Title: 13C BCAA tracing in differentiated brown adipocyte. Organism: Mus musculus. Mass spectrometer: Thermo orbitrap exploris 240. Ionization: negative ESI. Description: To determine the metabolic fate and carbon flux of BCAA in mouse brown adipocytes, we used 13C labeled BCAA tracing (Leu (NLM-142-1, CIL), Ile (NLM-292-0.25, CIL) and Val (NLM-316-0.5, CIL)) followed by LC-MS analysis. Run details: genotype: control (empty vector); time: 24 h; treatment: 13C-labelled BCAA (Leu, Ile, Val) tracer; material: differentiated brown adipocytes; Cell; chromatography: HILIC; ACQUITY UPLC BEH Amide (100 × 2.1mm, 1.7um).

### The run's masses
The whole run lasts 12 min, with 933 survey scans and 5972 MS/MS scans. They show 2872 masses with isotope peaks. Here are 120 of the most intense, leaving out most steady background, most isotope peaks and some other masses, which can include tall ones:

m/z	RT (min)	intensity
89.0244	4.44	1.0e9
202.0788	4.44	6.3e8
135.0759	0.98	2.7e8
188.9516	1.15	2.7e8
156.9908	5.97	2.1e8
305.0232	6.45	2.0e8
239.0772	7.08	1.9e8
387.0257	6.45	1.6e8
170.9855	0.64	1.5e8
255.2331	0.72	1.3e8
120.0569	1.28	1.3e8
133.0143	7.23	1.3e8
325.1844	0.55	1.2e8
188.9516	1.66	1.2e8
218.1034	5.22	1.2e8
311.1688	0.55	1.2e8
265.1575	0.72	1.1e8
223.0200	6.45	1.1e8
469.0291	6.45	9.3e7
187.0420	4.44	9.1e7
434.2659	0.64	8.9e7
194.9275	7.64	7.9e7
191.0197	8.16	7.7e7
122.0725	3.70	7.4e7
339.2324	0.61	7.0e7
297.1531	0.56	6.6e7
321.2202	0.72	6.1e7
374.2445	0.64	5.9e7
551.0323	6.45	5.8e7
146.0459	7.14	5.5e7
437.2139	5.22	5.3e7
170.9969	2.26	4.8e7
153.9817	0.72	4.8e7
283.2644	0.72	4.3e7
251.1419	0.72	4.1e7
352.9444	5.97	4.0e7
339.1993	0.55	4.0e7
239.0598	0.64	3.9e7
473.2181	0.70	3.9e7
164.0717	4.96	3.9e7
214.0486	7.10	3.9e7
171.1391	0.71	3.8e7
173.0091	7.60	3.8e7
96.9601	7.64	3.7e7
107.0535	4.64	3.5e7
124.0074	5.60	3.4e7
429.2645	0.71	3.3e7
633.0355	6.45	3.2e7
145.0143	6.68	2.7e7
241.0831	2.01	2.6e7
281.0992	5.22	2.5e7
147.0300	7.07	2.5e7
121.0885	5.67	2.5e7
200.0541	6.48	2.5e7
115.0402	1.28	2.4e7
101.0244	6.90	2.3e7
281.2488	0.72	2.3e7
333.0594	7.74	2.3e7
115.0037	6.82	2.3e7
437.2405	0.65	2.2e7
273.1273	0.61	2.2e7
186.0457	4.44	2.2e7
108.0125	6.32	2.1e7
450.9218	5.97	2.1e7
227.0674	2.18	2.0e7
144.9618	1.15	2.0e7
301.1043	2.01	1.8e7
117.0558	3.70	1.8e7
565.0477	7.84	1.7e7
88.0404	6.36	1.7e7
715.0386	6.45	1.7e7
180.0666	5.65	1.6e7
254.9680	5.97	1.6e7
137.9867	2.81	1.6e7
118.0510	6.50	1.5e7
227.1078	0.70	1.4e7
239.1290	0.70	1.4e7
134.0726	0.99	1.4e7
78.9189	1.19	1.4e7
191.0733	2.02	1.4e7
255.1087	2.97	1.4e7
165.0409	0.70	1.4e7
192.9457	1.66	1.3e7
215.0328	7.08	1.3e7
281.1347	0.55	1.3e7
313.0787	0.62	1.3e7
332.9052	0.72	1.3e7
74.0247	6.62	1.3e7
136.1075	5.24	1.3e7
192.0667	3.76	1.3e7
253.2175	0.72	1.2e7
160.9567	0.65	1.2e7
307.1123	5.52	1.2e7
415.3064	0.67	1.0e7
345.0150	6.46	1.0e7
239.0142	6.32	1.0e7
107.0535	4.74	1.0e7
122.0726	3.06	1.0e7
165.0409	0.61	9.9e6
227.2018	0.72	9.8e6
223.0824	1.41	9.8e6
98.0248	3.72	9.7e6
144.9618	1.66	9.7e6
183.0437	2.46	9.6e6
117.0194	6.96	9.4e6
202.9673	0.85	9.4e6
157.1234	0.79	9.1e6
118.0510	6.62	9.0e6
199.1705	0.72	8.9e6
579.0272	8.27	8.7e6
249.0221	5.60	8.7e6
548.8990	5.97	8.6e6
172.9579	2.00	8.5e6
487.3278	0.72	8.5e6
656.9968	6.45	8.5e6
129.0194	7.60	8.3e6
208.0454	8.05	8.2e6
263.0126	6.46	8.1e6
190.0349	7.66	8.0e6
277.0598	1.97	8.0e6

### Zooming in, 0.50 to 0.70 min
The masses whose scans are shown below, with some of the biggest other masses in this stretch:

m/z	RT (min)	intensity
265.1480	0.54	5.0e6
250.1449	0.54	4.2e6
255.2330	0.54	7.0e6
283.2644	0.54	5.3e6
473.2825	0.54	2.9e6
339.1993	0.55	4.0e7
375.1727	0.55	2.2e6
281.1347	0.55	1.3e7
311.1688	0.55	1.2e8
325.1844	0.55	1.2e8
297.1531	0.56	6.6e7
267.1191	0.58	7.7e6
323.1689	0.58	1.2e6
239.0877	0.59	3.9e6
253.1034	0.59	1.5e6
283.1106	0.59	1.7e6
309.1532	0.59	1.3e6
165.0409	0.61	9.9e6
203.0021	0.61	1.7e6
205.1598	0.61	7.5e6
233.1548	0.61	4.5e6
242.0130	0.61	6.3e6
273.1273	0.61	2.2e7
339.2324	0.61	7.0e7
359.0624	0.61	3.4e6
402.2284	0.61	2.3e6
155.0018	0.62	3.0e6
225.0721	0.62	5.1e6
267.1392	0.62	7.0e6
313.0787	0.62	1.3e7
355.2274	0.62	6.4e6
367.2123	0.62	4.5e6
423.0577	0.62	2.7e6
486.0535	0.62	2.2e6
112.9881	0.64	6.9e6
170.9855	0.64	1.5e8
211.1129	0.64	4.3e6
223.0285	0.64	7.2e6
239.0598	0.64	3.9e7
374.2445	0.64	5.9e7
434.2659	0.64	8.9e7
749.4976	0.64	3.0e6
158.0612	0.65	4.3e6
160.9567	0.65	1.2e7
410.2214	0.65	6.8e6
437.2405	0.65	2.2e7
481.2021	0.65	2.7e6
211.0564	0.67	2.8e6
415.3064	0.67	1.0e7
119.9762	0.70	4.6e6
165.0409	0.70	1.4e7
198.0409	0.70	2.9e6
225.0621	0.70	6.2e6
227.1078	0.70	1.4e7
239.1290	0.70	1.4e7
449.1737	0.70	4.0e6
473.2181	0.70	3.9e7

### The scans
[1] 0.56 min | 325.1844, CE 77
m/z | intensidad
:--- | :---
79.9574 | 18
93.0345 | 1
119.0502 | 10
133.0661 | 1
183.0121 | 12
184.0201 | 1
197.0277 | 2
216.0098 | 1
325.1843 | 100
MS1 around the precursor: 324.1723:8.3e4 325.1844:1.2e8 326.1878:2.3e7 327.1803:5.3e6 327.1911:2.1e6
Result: Ion formula C18H29O3S-; adduct and structure open. Likely class: Benzene and substituted derivatives.
Assigned peaks: m/z 119.0502 C8H7O- | m/z 133.0661 C9H9O- | m/z 183.0121 C8H7O3S- | m/z 197.0277 C9H9O3S- | m/z 325.1843 precursor

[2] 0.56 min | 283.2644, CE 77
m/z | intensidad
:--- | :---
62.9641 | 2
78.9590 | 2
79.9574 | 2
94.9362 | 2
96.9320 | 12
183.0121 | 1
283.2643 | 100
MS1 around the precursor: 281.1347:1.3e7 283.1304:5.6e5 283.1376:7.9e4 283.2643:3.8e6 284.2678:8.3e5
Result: Best ion formula, uncertain: C18H35O2-.

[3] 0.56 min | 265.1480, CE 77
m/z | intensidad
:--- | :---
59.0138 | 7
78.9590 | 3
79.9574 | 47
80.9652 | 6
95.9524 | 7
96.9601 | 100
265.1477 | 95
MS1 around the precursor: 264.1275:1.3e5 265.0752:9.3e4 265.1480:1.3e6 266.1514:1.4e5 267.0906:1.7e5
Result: [M-H]- of C12H26O4S: Dodecyl sulfate, CCCCCCCCCCCCOS(=O)(=O)O, or an isomer much like it. Likely class: Organic sulfuric acids and derivatives.
Assigned peaks: m/z 59.0138 C2H3O2- | m/z 80.9652 HO3S- | m/z 96.9601 HO4S- | m/z 265.1477 precursor

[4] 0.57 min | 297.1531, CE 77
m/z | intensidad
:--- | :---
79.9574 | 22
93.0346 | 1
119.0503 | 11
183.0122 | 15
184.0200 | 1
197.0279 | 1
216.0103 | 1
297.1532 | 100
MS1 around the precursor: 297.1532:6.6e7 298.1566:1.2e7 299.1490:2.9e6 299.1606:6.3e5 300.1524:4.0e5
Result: [M-H]- of C16H26O3S; a weak lead is 4-decan-3-ylbenzenesulfonic acid, CCCCCCCC(CC)c1ccc(S(=O)(=O)O)cc1 or something close to it. Likely class: Benzene and substituted derivatives.
Ranked candidates for C16H26O3S [M-H]-: 4-decan-3-ylbenzenesulfonic acid, CCCCCCCC(CC)c1ccc(S(=O)(=O)O)cc1: 0.26 | 4-decan-5-ylbenzenesulfonic acid, CCCCCC(CCCC)c1ccc(S(=O)(=O)O)cc1: 0.13 | C10-LAS, CCCCCCC(CCC)c1ccc(S(=O)(=O)O)cc1: 0.10 | 4-decan-2-ylbenzenesulfonic acid, CCCCCCCCC(C)c1ccc(S(=O)(=O)O)cc1: 0.09 | none of these: 0.42
Assigned peaks: m/z 93.0346 C6H5O- | m/z 119.0503 C8H7O- | m/z 183.0122 C8H7O3S- | m/z 297.1532 precursor

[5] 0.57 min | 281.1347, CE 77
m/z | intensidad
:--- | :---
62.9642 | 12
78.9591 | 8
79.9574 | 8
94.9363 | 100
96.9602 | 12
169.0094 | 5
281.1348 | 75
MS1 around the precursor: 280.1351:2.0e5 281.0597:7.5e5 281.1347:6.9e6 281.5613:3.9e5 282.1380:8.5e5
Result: C12H26O3PS-; most likely C12H27O3PS as [M-H]-. No structure assigned.
Ranked candidates for C12H27O3PS [M-H]-: CCCCCCCCCCCCOP(O)(O)=S: 0.20 | CCCCCCOP(O)(=S)OCCCCCC: 0.07 | CCCCC(C)OP(O)(=S)OC(C)CCCC: 0.03 | none of these: 0.70
Assigned peaks: m/z 78.9591 O3P- | m/z 169.0094 C4H10O3PS- | m/z 281.1348 precursor

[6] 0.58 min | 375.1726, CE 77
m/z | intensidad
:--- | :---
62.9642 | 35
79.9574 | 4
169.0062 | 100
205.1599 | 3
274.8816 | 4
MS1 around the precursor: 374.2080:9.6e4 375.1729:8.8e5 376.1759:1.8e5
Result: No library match. Tentative formulas, best first: C21H28O4P-, score 0.48.

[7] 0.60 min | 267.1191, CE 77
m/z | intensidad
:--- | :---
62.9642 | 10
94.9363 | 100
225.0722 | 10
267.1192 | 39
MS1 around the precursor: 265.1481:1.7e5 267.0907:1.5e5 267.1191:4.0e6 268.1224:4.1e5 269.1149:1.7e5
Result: C11H24O3PS-; most likely C11H25O3PS as [M-H]-. No structure assigned.
Ranked candidates for C11H25O3PS [M-H]-: CCCCCCCCCCCOP(O)(O)=S: 0.27 | CCCCC(CC)COP(O)(=S)OC(C)C: 0.16 | CCCCCCCCOP(O)(=S)OCCC: 0.12 | none of these: 0.45
Assigned peaks: m/z 225.0722 C8H18O3PS- | m/z 267.1192 precursor

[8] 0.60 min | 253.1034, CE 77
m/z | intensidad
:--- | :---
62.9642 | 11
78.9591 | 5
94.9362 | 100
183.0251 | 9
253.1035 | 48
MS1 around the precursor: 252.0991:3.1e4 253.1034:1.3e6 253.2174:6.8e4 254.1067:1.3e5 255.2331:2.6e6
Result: C10H22O3PS-; most likely C10H23O3PS as [M-H]-. No structure assigned.
Ranked candidates for C10H23O3PS [M-H]-: CCCCCCCCCCOP(O)(O)=S: 0.20 | CCCCCOP(O)(=S)OCCCCC: 0.12 | CCCC(C)OP(O)(=S)OC(C)CCC: 0.06 | none of these: 0.62
Assigned peaks: m/z 78.9591 O3P- | m/z 183.0251 C5H12O3PS- | m/z 253.1035 precursor

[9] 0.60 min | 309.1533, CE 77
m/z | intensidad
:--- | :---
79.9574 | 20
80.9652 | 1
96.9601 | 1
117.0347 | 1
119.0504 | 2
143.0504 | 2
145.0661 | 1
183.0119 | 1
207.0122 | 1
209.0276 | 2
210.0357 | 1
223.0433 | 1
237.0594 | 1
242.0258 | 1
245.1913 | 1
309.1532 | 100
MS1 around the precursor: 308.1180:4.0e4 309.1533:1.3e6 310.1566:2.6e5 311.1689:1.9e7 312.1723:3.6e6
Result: Level 4: C17H26O3S | [M-H]-.
Assigned peaks: m/z 117.0347 C8H5O- | m/z 119.0504 C8H7O- | m/z 143.0504 C10H7O- | m/z 183.0119 C8H7O3S- | m/z 209.0276 C10H9O3S- | m/z 223.0433 C11H11O3S- | m/z 237.0594 C12H13O3S- | m/z 309.1532 precursor

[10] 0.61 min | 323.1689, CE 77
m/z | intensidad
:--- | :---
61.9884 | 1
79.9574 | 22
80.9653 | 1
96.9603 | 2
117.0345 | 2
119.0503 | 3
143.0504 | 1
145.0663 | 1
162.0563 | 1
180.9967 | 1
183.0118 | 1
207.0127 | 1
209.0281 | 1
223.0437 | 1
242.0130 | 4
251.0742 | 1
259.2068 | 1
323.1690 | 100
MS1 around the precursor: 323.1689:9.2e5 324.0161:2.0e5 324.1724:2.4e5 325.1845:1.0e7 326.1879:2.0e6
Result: C18H27O3S-; most likely C18H28O3S as [M-H]-. No structure assigned.
Assigned peaks: m/z 117.0345 C8H5O- | m/z 119.0503 C8H7O- | m/z 143.0504 C10H7O- | m/z 180.9967 C8H5O3S- | m/z 183.0118 C8H7O3S- | m/z 209.0281 C10H9O3S- | m/z 223.0437 C11H11O3S- | m/z 323.1690 precursor

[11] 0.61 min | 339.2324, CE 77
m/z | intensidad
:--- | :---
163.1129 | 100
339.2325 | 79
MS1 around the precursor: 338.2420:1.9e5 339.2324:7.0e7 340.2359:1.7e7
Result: [M-H]- of C23H32O2, probably 2,2`-Methylenebis(6-tert-butyl-p-cresol), Cc1cc(Cc2cc(C)cc(C(C)(C)C)c2O)c(O)c(C(C)(C)C)c1. Likely class: Benzene and substituted derivatives.
Ranked candidates for C23H32O2 [M-H]-: 2,2`-Methylenebis(6-tert-butyl-p-cresol), Cc1cc(Cc2cc(C)cc(C(C)(C)C)c2O)c(O)c(C(C)(C)C)c1: 0.88 | none of these: 0.12
Assigned peaks: m/z 163.1129 C11H15O- from *c1cc(C)cc(C(C)(C)C)c1O | m/z 339.2325 precursor

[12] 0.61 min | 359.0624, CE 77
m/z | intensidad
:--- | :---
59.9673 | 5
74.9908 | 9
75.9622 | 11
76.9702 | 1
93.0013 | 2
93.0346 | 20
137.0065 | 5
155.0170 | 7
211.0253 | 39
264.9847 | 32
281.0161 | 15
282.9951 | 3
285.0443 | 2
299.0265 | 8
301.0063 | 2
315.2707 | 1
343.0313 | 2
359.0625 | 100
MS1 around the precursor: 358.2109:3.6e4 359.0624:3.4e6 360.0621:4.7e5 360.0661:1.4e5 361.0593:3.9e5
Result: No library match. No formula scored well. Losses from the precursor: C6H6 to 281.0161. Fragments with one fitting formula: 93.0346 C6H5O-.

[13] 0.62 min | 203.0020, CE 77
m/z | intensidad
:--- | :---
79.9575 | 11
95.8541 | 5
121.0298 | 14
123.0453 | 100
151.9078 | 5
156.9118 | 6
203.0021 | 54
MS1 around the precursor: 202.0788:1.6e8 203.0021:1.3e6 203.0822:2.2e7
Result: C7H7O5S-; most likely C7H8O5S as [M-H]-. No structure assigned. Likely class: Organic sulfuric acids and derivatives.
Ranked candidates for C7H8O5S [M-H]-: [3-(hydroxymethyl)phenyl] hydrogen sulfate, O=S(=O)(O)Oc1cccc(CO)c1 (in silico): 0.07 | O=S(=O)(O)Oc1ccccc1CO (in silico): 0.06 | [4-(hydroxymethyl)phenyl] hydrogen sulfate, O=S(=O)(O)Oc1ccc(CO)cc1 (in silico): 0.03 | none of these: 0.84
Assigned peaks: m/z 121.0298 C7H5O2- | m/z 123.0453 C7H7O2- | m/z 203.0021 precursor

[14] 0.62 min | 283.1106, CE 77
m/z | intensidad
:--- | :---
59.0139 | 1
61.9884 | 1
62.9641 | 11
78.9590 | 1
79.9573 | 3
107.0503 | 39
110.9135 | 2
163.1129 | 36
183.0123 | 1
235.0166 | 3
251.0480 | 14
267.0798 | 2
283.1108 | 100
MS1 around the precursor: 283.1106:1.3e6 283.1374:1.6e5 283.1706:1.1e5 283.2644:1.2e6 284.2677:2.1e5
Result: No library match. No formula scored well. Fragments with one fitting formula: 163.1129 C11H15O-, 107.0503 C7H7O-. The spectrum may be mixed.

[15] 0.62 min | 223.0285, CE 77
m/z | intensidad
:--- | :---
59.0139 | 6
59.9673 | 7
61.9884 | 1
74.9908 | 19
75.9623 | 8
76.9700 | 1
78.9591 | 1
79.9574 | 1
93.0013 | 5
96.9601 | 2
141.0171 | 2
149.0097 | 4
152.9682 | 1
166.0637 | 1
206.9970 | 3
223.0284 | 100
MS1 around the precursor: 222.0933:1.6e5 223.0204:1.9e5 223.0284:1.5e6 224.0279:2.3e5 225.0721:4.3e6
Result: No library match. Tentative formulas, best first: C7H11O6S-, score 0.83. If right, neutral C7H12O6S, [M-H]-. Under C7H11O6S-: fragment formulas: 206.9970 C6H7O6S-, 149.0097 C4H5O6-, 96.9601 HO4S-, 93.0013 C2H5O2S-, 74.9908 C2H3OS-, 59.0139 C2H3O2-.

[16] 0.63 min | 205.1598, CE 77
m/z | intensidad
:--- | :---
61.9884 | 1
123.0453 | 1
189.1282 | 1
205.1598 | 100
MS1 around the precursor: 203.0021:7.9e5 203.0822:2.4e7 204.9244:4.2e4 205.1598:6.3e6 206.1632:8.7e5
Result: Ion formula C14H21O-; adduct and structure open.

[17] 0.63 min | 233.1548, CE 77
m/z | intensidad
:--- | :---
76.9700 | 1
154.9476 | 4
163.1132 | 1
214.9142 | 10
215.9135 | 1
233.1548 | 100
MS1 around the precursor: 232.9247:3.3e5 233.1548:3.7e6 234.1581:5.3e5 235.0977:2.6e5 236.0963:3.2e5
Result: Reads as inorganic or metal-containing ion.

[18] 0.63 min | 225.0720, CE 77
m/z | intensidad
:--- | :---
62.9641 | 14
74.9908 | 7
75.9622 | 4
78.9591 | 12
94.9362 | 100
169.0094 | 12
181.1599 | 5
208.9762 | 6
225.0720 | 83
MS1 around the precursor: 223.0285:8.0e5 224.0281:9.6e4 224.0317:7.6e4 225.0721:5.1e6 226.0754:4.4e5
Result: C8H18O3PS-; most likely C8H19O3PS as [M-H]-. No structure assigned. Likely class: Organic phosphoric acids and derivatives.
Ranked candidates for C8H19O3PS [M-H]-: CCCCOP(O)(=S)OCCCC: 0.44 | CC(C)COP(O)(=S)OCC(C)C: 0.06 | none of these: 0.50
Assigned peaks: m/z 78.9591 O3P- | m/z 169.0094 C4H10O3PS- | m/z 225.0720 precursor

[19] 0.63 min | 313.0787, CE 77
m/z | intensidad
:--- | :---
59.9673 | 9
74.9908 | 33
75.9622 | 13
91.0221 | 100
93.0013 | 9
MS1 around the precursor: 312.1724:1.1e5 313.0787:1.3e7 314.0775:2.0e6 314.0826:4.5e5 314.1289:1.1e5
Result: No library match. Tentative formulas, best first: C11H21O6S2-, score 0.77. If right, neutral C11H22O6S2, [M-H]-. Under C11H21O6S2-: assigned product ions: 93.0013 C2H5O2S-, 91.0221 C3H7OS-, 74.9908 C2H3OS-.

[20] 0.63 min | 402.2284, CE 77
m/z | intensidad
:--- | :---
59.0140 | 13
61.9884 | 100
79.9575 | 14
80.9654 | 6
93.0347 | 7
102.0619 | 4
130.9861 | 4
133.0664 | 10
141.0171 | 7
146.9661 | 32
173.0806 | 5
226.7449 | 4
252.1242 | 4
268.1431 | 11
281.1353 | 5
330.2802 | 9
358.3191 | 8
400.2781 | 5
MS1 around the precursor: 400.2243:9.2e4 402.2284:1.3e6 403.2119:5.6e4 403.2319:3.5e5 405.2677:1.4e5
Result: Comes out with scan 11, and together they fit one molecule, C23H32O2, as [M-H]- there and [M+NO3]- here. Going by this scan only: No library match. No formula scored well. Fragments with one fitting formula: 93.0347 C6H5O-, 59.0140 C2H3O2-.

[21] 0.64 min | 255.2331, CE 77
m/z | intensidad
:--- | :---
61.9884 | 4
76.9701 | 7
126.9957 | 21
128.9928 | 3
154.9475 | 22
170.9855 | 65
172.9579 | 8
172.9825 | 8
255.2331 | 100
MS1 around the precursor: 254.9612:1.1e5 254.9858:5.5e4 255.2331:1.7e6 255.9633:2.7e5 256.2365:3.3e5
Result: C16H31O2-; most likely C16H32O2 as [M-H]-. No structure assigned. Much of the strong signal is not assigned to this ion.

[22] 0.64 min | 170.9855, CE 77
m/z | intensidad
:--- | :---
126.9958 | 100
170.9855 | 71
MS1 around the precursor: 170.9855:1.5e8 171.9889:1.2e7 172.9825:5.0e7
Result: C7H4ClO3-; most likely C7H5ClO3 as [M-H]-. No structure assigned. Likely class: Benzene and substituted derivatives. A better scan would help confirm this.
Ranked candidates for C7H5ClO3 [M-H]-: 5-chlorosalicylic acid, O=C(O)c1cc(Cl)ccc1O: 0.27 | 4-Chlorosalicylic acid, O=C(O)c1ccc(Cl)cc1O: 0.05 | 3-chloro-2-hydroxybenzoic acid, O=C(O)c1cccc(Cl)c1O: 0.05 | none of these: 0.63
Assigned peaks: m/z 126.9958 C6H4ClO- | m/z 170.9855 precursor

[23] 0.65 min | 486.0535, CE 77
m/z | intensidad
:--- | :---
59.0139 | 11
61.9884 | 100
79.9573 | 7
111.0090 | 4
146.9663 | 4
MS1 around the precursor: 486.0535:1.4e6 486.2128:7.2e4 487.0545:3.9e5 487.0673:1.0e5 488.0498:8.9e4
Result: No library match. Tentative formulas, best first: C22H17ClN3O6S-, score 0.13. Fragments with one fitting formula: 59.0139 C2H3O2-.

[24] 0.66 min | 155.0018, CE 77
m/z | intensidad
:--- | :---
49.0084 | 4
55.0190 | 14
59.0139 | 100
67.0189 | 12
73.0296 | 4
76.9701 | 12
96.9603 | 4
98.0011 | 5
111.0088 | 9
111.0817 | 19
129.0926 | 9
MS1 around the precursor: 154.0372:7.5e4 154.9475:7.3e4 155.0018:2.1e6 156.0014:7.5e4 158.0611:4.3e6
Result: Best ion formula, uncertain: C3H7O5S-. This spectrum alone may not be enough to confirm it.
Ranked candidates for C3H8O5S [M-H]-: LLQ, O=S(=O)(O)CC(O)CO: 0.45 | 2,2-dihydroxypropane-1-sulfonic acid, CC(O)(O)CS(=O)(=O)O: 0.03 | none of these: 0.52
Assigned peaks: m/z 55.0190 C3H3O- | m/z 59.0139 C2H3O2- | m/z 76.9701 CHO2S-

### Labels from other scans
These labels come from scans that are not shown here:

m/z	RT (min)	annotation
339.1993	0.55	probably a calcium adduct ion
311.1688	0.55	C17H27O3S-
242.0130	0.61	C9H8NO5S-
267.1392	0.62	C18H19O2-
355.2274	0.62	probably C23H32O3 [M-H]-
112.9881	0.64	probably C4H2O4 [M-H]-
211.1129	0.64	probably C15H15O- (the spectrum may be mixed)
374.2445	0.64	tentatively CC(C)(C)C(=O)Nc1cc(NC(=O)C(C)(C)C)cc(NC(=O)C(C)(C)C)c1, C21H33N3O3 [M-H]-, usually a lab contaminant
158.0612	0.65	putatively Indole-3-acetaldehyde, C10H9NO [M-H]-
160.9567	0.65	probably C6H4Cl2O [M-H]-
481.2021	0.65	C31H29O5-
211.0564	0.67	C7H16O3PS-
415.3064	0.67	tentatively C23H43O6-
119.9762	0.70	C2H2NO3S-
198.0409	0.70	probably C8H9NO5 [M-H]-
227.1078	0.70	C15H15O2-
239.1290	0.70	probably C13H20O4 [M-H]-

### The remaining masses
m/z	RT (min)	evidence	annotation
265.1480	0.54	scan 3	Dodecyl sulfate or an isomer, C12H26O4S [M-H]-, usually a lab contaminant
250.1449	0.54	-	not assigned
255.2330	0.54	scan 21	probably C16H32O2 [M-H]- (the spectrum may be mixed)
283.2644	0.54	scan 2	tentatively C18H35O2-
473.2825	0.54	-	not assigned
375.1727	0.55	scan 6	not assigned
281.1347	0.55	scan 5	probably C12H27O3PS [M-H]-
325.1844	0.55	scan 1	C18H29O3S-
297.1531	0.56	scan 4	tentatively 4-decan-3-ylbenzenesulfonic acid or an isomer, C16H26O3S [M-H]-, usually a lab contaminant
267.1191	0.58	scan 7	probably C11H25O3PS [M-H]-
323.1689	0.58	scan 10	probably C18H28O3S [M-H]-
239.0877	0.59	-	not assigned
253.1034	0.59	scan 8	probably C10H23O3PS [M-H]-
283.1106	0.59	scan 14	not assigned
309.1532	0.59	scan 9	probably C17H26O3S [M-H]-
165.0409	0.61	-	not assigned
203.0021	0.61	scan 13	probably C7H8O5S [M-H]-
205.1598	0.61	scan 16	probably C14H21O-
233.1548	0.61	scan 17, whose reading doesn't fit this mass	not assigned
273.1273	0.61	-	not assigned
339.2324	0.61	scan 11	likely 2,2`-Methylenebis(6-tert-butyl-p-cresol), C23H32O2 [M-H]-, usually a lab contaminant
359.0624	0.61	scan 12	not assigned
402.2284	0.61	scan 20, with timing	probably [M+NO3]- of the molecule that gives 339.2324 (likely 2,2`-Methylenebis(6-tert-butyl-p-cresol)), usually a lab contaminant
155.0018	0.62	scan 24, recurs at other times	tentatively C3H7O5S- (perhaps background, or a peak's tail)
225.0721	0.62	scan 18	probably C8H19O3PS [M-H]-
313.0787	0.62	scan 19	not assigned
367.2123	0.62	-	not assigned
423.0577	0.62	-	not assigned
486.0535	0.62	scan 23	not assigned
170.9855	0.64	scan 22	probably C7H5ClO3 [M-H]-
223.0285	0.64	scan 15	not assigned
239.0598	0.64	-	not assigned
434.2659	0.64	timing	probably [M+CH3COO]- of the molecule that gives 374.2445 (C21H33N3O3), usually a lab contaminant
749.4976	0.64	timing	probably [2M-H]- of the molecule that gives 374.2445 (C21H33N3O3), usually a lab contaminant
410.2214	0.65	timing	probably [M+Cl]- of the molecule that gives 374.2445 (C21H33N3O3), usually a lab contaminant
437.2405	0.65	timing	probably [M+NO3]- of the molecule that gives 374.2445 (C21H33N3O3), usually a lab contaminant
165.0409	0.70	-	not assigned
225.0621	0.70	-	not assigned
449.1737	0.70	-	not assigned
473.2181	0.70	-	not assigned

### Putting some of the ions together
- At 0.61 min, 2 masses probably come from one molecule, likely 2,2`-Methylenebis(6-tert-butyl-p-cresol) (C23H32O2), usually a lab contaminant: 339.2324 [M-H]- and 402.2284 [M+NO3]-.
- At 0.64 min, 5 masses probably come from one molecule, tentatively CC(C)(C)C(=O)Nc1cc(NC(=O)C(C)(C)C)cc(NC(=O)C(C)(C)C)c1 (C21H33N3O3), usually a lab contaminant: 374.2445 [M-H]-, 434.2659 [M+CH3COO]-, 410.2214 [M+Cl]-, 437.2405 [M+NO3]- and 749.4976 [2M-H]-.